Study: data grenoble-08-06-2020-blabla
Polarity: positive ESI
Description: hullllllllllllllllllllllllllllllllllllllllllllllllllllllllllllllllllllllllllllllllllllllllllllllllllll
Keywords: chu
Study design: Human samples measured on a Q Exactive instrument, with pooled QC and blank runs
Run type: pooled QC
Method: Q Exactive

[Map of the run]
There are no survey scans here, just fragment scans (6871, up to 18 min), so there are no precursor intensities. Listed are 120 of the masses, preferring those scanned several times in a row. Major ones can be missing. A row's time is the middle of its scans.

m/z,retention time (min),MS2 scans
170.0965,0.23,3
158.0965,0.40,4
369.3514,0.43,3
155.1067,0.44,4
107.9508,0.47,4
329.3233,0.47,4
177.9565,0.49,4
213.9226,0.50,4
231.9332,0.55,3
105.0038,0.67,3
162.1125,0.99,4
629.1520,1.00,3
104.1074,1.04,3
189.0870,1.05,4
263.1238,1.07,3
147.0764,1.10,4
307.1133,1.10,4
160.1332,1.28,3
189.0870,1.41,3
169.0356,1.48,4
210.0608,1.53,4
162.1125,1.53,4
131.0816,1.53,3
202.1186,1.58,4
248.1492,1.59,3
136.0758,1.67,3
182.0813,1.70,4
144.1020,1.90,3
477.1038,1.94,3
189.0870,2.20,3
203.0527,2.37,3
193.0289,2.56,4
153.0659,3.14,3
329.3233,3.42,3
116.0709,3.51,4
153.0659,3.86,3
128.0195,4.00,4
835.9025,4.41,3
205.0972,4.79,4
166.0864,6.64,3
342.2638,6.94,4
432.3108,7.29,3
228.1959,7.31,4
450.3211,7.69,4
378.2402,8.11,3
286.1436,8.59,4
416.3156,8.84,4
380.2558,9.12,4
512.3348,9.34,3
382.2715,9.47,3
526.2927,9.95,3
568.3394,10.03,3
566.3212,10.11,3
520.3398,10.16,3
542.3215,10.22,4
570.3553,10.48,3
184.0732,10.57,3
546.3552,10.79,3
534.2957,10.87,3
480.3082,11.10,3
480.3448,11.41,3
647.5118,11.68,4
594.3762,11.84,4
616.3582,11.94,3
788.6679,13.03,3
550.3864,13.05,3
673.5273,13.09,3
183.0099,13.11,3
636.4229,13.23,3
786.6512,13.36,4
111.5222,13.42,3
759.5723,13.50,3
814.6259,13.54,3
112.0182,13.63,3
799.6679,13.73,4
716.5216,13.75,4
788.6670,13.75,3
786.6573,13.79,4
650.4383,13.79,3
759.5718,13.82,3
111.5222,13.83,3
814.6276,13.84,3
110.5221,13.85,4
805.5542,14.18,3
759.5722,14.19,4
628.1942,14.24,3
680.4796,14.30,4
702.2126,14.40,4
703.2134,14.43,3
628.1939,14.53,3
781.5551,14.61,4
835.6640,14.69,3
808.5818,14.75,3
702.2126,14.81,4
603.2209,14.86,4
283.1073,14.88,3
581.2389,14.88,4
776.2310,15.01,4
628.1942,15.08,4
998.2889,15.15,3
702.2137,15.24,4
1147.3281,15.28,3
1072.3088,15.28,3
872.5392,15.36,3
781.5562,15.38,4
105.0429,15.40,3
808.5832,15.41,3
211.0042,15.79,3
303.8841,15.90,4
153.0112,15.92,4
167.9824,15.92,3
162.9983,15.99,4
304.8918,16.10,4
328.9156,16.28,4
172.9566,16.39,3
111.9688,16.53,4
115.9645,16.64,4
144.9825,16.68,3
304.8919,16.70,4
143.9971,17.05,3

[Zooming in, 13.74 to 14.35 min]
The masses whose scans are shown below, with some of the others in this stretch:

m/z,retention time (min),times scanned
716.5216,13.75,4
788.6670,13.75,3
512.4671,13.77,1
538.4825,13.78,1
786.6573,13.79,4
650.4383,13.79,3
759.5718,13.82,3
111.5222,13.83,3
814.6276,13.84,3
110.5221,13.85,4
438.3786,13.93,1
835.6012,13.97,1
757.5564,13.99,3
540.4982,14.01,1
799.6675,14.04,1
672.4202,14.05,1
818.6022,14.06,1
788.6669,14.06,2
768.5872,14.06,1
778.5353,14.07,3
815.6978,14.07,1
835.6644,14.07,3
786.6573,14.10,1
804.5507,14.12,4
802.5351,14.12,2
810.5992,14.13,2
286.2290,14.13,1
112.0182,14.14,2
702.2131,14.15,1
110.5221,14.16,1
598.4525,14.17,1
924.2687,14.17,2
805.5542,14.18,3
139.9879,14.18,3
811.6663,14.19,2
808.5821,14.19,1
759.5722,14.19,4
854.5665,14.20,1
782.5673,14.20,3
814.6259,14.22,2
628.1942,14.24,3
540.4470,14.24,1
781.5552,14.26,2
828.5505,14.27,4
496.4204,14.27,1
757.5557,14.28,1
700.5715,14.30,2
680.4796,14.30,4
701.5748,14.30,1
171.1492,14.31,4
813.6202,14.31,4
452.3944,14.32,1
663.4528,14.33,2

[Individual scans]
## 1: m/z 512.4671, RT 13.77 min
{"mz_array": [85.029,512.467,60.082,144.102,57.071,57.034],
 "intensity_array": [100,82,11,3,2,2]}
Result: Ion formula C31H62NO4+; adduct and structure open. (p = 1.00). Likely class: Fatty Acyls.
Peak formulas, by exact mass:
- 512.467 precursor
- 85.029 C4H5O2+
- 60.082 C3H10N+

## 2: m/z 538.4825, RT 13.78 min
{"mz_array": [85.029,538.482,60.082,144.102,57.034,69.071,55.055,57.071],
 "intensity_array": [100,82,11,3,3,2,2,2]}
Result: Ion formula C33H64NO4+; adduct and structure open. (p = 0.98). Likely class: Fatty Acyls.
Peak formulas, by exact mass:
- 538.482 precursor
- 85.029 C4H5O2+
- 60.082 C3H10N+

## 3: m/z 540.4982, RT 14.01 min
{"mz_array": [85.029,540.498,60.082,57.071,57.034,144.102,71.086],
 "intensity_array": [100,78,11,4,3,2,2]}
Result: Ion formula C33H66NO4+; adduct and structure open. (p = 1.00).
Peak formulas, by exact mass:
- 540.498 precursor
- 85.029 C4H5O2+
- 60.082 C3H10N+

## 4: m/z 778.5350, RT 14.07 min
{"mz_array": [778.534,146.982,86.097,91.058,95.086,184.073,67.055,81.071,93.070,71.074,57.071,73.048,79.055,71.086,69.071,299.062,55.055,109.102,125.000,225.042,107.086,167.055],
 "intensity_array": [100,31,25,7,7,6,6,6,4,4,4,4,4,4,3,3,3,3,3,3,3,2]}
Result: Lipid PC 34:3 (C42H78NO8P, [M+Na]+); chains and positions are not fixed. (p = 0.91).
Peak formulas, by exact mass:
- 778.534 precursor
- 146.982 C2H5NaO4P+
- 109.102 C8H13+
- 107.086 C8H11+
- 95.086 C7H11+
- 93.070 C7H9+
- 86.097 C5H12N+
- 81.071 C6H9+
- 79.055 C6H7+
- 71.086 C5H11+
- 69.071 C5H9+
- 67.055 C5H7+
- 57.071 C4H9+
- 55.055 C4H7+

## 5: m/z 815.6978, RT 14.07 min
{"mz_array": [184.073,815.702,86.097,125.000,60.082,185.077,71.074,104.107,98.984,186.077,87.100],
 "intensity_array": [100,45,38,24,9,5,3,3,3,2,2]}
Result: SM 42:1;O2, C47H95N2O6P, [M+H]+; sphingomyelin by its class-specific fragments.
Peak formulas, by exact mass:
- 815.702 precursor
- 184.073 C5H15NO4P+
- 125.000 C2H6O4P+
- 86.097 C5H12N+
- 60.082 C3H10N+

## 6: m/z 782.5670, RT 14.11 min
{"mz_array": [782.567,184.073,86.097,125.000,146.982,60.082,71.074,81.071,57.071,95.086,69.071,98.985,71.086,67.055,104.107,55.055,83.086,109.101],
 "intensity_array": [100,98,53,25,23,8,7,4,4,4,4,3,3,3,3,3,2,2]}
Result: Ion formula C42H82NNaO8P+; adduct and structure open. (p = 0.95). Likely class: Glycerophospholipids.
Peak formulas, by exact mass:
- 782.567 precursor
- 146.982 C2H5NaO4P+
- 86.097 C5H12N+
- 81.071 C6H9+
- 60.082 C3H10N+
- 57.071 C4H9+

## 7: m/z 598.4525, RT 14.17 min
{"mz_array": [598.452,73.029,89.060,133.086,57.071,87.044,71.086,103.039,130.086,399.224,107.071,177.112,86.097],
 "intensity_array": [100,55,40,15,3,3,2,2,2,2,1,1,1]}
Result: Best ion formula, uncertain: C30H64NO10+. (p = 0.60).
Candidates for C30H60O10 [M+NH4]+, with the chance of each:
- 16% CCCCCCCCCCCCCC(=O)OCCOCCOCCOCCOCCOCCOCCOCCO
- 3% CCCCCCCCCCCCOCCOCCOCCOCCOCCOCCOCCOCCOC(C)=O
- 81% something else
Peak formulas, by exact mass:
- 598.452 precursor
- 133.086 C6H13O3+
- 89.060 C4H9O2+
- 87.044 C4H7O2+
- 73.029 C3H5O2+
- 71.086 C5H11+
- 57.071 C4H9+

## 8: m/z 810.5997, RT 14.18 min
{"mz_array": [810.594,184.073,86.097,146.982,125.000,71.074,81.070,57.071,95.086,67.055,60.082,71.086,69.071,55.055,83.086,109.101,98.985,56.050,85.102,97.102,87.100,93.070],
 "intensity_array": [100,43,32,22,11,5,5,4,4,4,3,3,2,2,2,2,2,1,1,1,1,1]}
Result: No confident formula. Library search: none.

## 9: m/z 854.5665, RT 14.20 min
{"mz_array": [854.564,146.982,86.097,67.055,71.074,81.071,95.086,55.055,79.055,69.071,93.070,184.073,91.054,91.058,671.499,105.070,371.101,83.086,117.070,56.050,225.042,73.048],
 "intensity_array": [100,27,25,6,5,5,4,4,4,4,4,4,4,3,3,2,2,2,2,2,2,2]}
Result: No confident formula. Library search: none.

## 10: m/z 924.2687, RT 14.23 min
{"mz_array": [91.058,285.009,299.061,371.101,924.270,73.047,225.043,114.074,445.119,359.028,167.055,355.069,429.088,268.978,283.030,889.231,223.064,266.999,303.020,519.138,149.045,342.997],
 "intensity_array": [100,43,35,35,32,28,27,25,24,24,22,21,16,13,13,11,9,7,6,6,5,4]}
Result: Likely siloxane background ion. (p = 0.95)

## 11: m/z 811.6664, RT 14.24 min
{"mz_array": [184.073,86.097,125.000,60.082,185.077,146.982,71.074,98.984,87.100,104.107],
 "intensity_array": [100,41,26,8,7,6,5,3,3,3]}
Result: Likely the lipid SM 42:3;O2 (C47H91N2O6P, [M+H]+). (p = 0.78).
Peak formulas, by exact mass:
- 184.073 C5H15NO4P+
- 125.000 C2H6O4P+
- 86.097 C5H12N+
- 60.082 C3H10N+

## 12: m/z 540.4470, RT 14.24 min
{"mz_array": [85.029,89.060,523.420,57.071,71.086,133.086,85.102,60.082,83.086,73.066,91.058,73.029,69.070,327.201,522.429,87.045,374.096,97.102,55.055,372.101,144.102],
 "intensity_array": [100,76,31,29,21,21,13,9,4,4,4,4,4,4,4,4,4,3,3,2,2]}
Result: [M+NH4]+ of C28H58O8; a weak lead is CCCCCCCCCCCCCCOCCOCCOCCOCCOCCOCCOCCO or something close to it. (p = 0.65).
Peak formulas, by exact mass:
- 523.420 C28H59O8+ (loss of NH3)
- 85.102 C6H13+
- 85.029 C4H5O2+
- 83.086 C6H11+
- 73.066 C4H9O+
- 73.029 C3H5O2+
- 71.086 C5H11+
- 69.070 C5H9+
- 57.071 C4H9+

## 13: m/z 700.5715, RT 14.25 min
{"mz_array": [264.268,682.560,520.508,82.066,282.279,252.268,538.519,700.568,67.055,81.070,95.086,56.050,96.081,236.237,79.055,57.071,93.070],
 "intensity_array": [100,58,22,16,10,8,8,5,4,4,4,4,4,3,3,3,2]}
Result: Level 3: HexCer 18:1;O2/16:0 | C40H77NO8 | [M+H]+. Double-bond positions are not determined.
Peak formulas, by exact mass:
- 700.568 precursor
- 82.066 C5H8N+
- 81.070 C6H9+
- 67.055 C5H7+

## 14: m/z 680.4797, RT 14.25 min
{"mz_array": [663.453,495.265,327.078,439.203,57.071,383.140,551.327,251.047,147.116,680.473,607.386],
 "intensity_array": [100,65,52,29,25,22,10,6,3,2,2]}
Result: Best ion formula, uncertain: C42H67NO4P+.

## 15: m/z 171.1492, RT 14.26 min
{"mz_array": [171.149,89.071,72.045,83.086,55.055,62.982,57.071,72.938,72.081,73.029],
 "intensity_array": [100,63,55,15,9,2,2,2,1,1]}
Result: Likely formula C9H18N2O ([M+H]+, ion C9H19N2O+). (p = 0.90).
Candidates for C9H18N2O [M+H]+, with the chance of each:
- 28% 3-Cyclohexyl-1,1-dimethylurea, CN(C)C(=O)NC1CCCCC1
- 72% something else
Peak formulas, by exact mass:
- 171.149 precursor
- 89.071 C3H9N2O+ (loss of C6H10)
- 83.086 C6H11+ (loss of C3H8N2O)
- 72.045 C3H6NO+ (loss of C6H13N)
- 55.055 C4H7+

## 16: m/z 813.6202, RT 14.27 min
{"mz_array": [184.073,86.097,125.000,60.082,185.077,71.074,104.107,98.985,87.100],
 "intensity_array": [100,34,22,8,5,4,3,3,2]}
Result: A weak lead: PC 38:3, C46H86NO8P, [M+H]+. The selected precursor is its M+1 isotope peak. (p = 0.65)

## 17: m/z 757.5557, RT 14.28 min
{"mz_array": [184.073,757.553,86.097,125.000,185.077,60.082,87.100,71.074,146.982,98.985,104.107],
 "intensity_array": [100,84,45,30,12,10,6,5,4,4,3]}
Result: Lipid PC 34:3 (C42H78NO8P, [M+H]+); chains and positions are not fixed. The selected precursor is its M+1 isotope peak. (p = 0.92)

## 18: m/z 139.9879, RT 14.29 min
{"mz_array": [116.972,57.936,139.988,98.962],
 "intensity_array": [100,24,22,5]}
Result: Likely inorganic or metal-containing ion. (p = 0.80)

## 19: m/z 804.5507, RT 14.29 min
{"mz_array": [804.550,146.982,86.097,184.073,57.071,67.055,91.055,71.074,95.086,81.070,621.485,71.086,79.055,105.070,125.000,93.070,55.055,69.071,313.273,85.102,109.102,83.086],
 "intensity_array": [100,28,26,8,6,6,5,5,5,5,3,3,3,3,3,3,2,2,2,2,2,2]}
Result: Likely formula C44H80NO8P ([M+Na]+, ion C44H80NNaO8P+). (p = 0.74). Likely class: Glycerophospholipids.
Peak formulas, by exact mass:
- 804.550 precursor
- 146.982 C2H5NaO4P+
- 109.102 C8H13+
- 105.070 C8H9+
- 95.086 C7H11+
- 93.070 C7H9+
- 91.055 C7H7+
- 86.097 C5H12N+
- 85.102 C6H13+
- 83.086 C6H11+
- 81.070 C6H9+
- 79.055 C6H7+
- 71.086 C5H11+
- 69.071 C5H9+
- 67.055 C5H7+
- 57.071 C4H9+
- 55.055 C4H7+

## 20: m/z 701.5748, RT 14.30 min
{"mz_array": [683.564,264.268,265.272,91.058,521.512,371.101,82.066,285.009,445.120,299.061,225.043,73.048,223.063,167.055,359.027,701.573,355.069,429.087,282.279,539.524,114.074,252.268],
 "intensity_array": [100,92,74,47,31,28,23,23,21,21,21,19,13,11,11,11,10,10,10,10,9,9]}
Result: Ion formula C40H78NO8+; adduct and structure open. The selected precursor is its M+1 isotope peak.

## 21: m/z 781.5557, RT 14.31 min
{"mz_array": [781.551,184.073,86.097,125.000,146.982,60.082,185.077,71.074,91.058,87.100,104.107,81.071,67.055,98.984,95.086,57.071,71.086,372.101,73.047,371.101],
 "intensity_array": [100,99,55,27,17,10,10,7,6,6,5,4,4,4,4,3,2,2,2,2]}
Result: Best ion formula, uncertain: C42H80NNaO8P+. The selected precursor is its M+1 isotope peak. (p = 0.73)

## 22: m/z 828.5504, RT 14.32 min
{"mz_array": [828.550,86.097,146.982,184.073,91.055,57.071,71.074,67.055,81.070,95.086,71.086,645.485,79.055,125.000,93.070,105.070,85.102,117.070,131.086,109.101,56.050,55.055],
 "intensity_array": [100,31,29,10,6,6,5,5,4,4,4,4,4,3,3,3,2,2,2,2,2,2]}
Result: Likely formula C46H80NO8P ([M+Na]+, ion C46H80NNaO8P+). (p = 0.83).
Peak formulas, by exact mass:
- 828.550 precursor
- 645.485 C34H71NaO7P+
- 146.982 C2H5NaO4P+
- 131.086 C10H11+
- 117.070 C9H9+
- 109.101 C8H13+
- 105.070 C8H9+
- 95.086 C7H11+
- 93.070 C7H9+
- 91.055 C7H7+
- 86.097 C5H12N+
- 85.102 C6H13+
- 81.070 C6H9+
- 79.055 C6H7+
- 71.086 C5H11+
- 67.055 C5H7+
- 57.071 C4H9+
- 56.050 C3H6N+
- 55.055 C4H7+

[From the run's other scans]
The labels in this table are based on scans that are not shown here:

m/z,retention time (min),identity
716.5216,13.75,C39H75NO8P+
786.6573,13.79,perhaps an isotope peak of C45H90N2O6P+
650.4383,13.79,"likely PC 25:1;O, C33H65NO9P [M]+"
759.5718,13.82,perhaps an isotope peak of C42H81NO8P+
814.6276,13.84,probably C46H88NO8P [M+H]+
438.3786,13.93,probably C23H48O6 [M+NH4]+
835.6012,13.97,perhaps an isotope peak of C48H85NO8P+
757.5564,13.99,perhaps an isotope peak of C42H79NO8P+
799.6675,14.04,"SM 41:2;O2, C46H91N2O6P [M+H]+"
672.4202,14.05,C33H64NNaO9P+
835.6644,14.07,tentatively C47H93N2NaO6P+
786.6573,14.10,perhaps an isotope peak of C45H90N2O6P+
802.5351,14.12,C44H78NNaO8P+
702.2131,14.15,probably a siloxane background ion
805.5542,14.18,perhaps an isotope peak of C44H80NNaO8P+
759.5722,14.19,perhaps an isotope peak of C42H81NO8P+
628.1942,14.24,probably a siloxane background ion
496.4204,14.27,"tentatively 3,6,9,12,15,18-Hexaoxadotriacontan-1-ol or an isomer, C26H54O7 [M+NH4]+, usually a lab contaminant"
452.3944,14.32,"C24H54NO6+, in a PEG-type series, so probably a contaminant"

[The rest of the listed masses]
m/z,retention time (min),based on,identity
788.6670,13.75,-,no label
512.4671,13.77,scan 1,C31H62NO4+
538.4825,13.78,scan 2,C33H64NO4+
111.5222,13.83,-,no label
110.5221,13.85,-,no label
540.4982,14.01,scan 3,C33H66NO4+
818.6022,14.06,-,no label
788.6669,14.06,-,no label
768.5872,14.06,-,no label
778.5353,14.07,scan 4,"PC 34:3, C42H78NO8P [M+Na]+"
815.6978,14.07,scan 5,"SM 42:1;O2, C47H95N2O6P [M+H]+"
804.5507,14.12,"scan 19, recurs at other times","probably C44H80NO8P [M+Na]+ (perhaps background, or a peak's tail)"
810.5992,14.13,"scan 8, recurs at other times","no label (perhaps background, or a peak's tail)"
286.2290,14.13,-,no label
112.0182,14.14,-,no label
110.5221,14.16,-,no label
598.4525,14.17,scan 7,tentatively C30H64NO10+
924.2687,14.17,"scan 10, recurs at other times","probably a siloxane background ion (perhaps background, or a peak's tail)"
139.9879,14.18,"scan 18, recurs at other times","probably an inorganic or metal-containing ion (perhaps background, or a peak's tail)"
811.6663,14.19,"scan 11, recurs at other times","likely SM 42:3;O2, C47H91N2O6P [M+H]+ (perhaps background, or a peak's tail)"
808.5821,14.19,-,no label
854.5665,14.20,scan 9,no label
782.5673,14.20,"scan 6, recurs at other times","C42H82NNaO8P+ (perhaps background, or a peak's tail)"
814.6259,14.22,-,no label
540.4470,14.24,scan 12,"tentatively CCCCCCCCCCCCCCOCCOCCOCCOCCOCCOCCOCCO or an isomer, C28H58O8 [M+NH4]+, usually a lab contaminant"
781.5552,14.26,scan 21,perhaps an isotope peak of C42H80NNaO8P+
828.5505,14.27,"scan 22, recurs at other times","probably C46H80NO8P [M+Na]+ (perhaps background, or a peak's tail)"
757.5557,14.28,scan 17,perhaps an isotope peak of C42H79NO8P+
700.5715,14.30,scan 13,"HexCer 18:1;O2/16:0, C40H77NO8 [M+H]+"
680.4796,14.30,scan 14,tentatively C42H67NO4P+
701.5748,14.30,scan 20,perhaps an isotope peak of C40H78NO8+
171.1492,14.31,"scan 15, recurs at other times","probably C9H18N2O [M+H]+ (perhaps background, or a peak's tail)"
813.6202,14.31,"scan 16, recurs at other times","perhaps an isotope peak of C46H87NO8P+ (perhaps background, or a peak's tail)"
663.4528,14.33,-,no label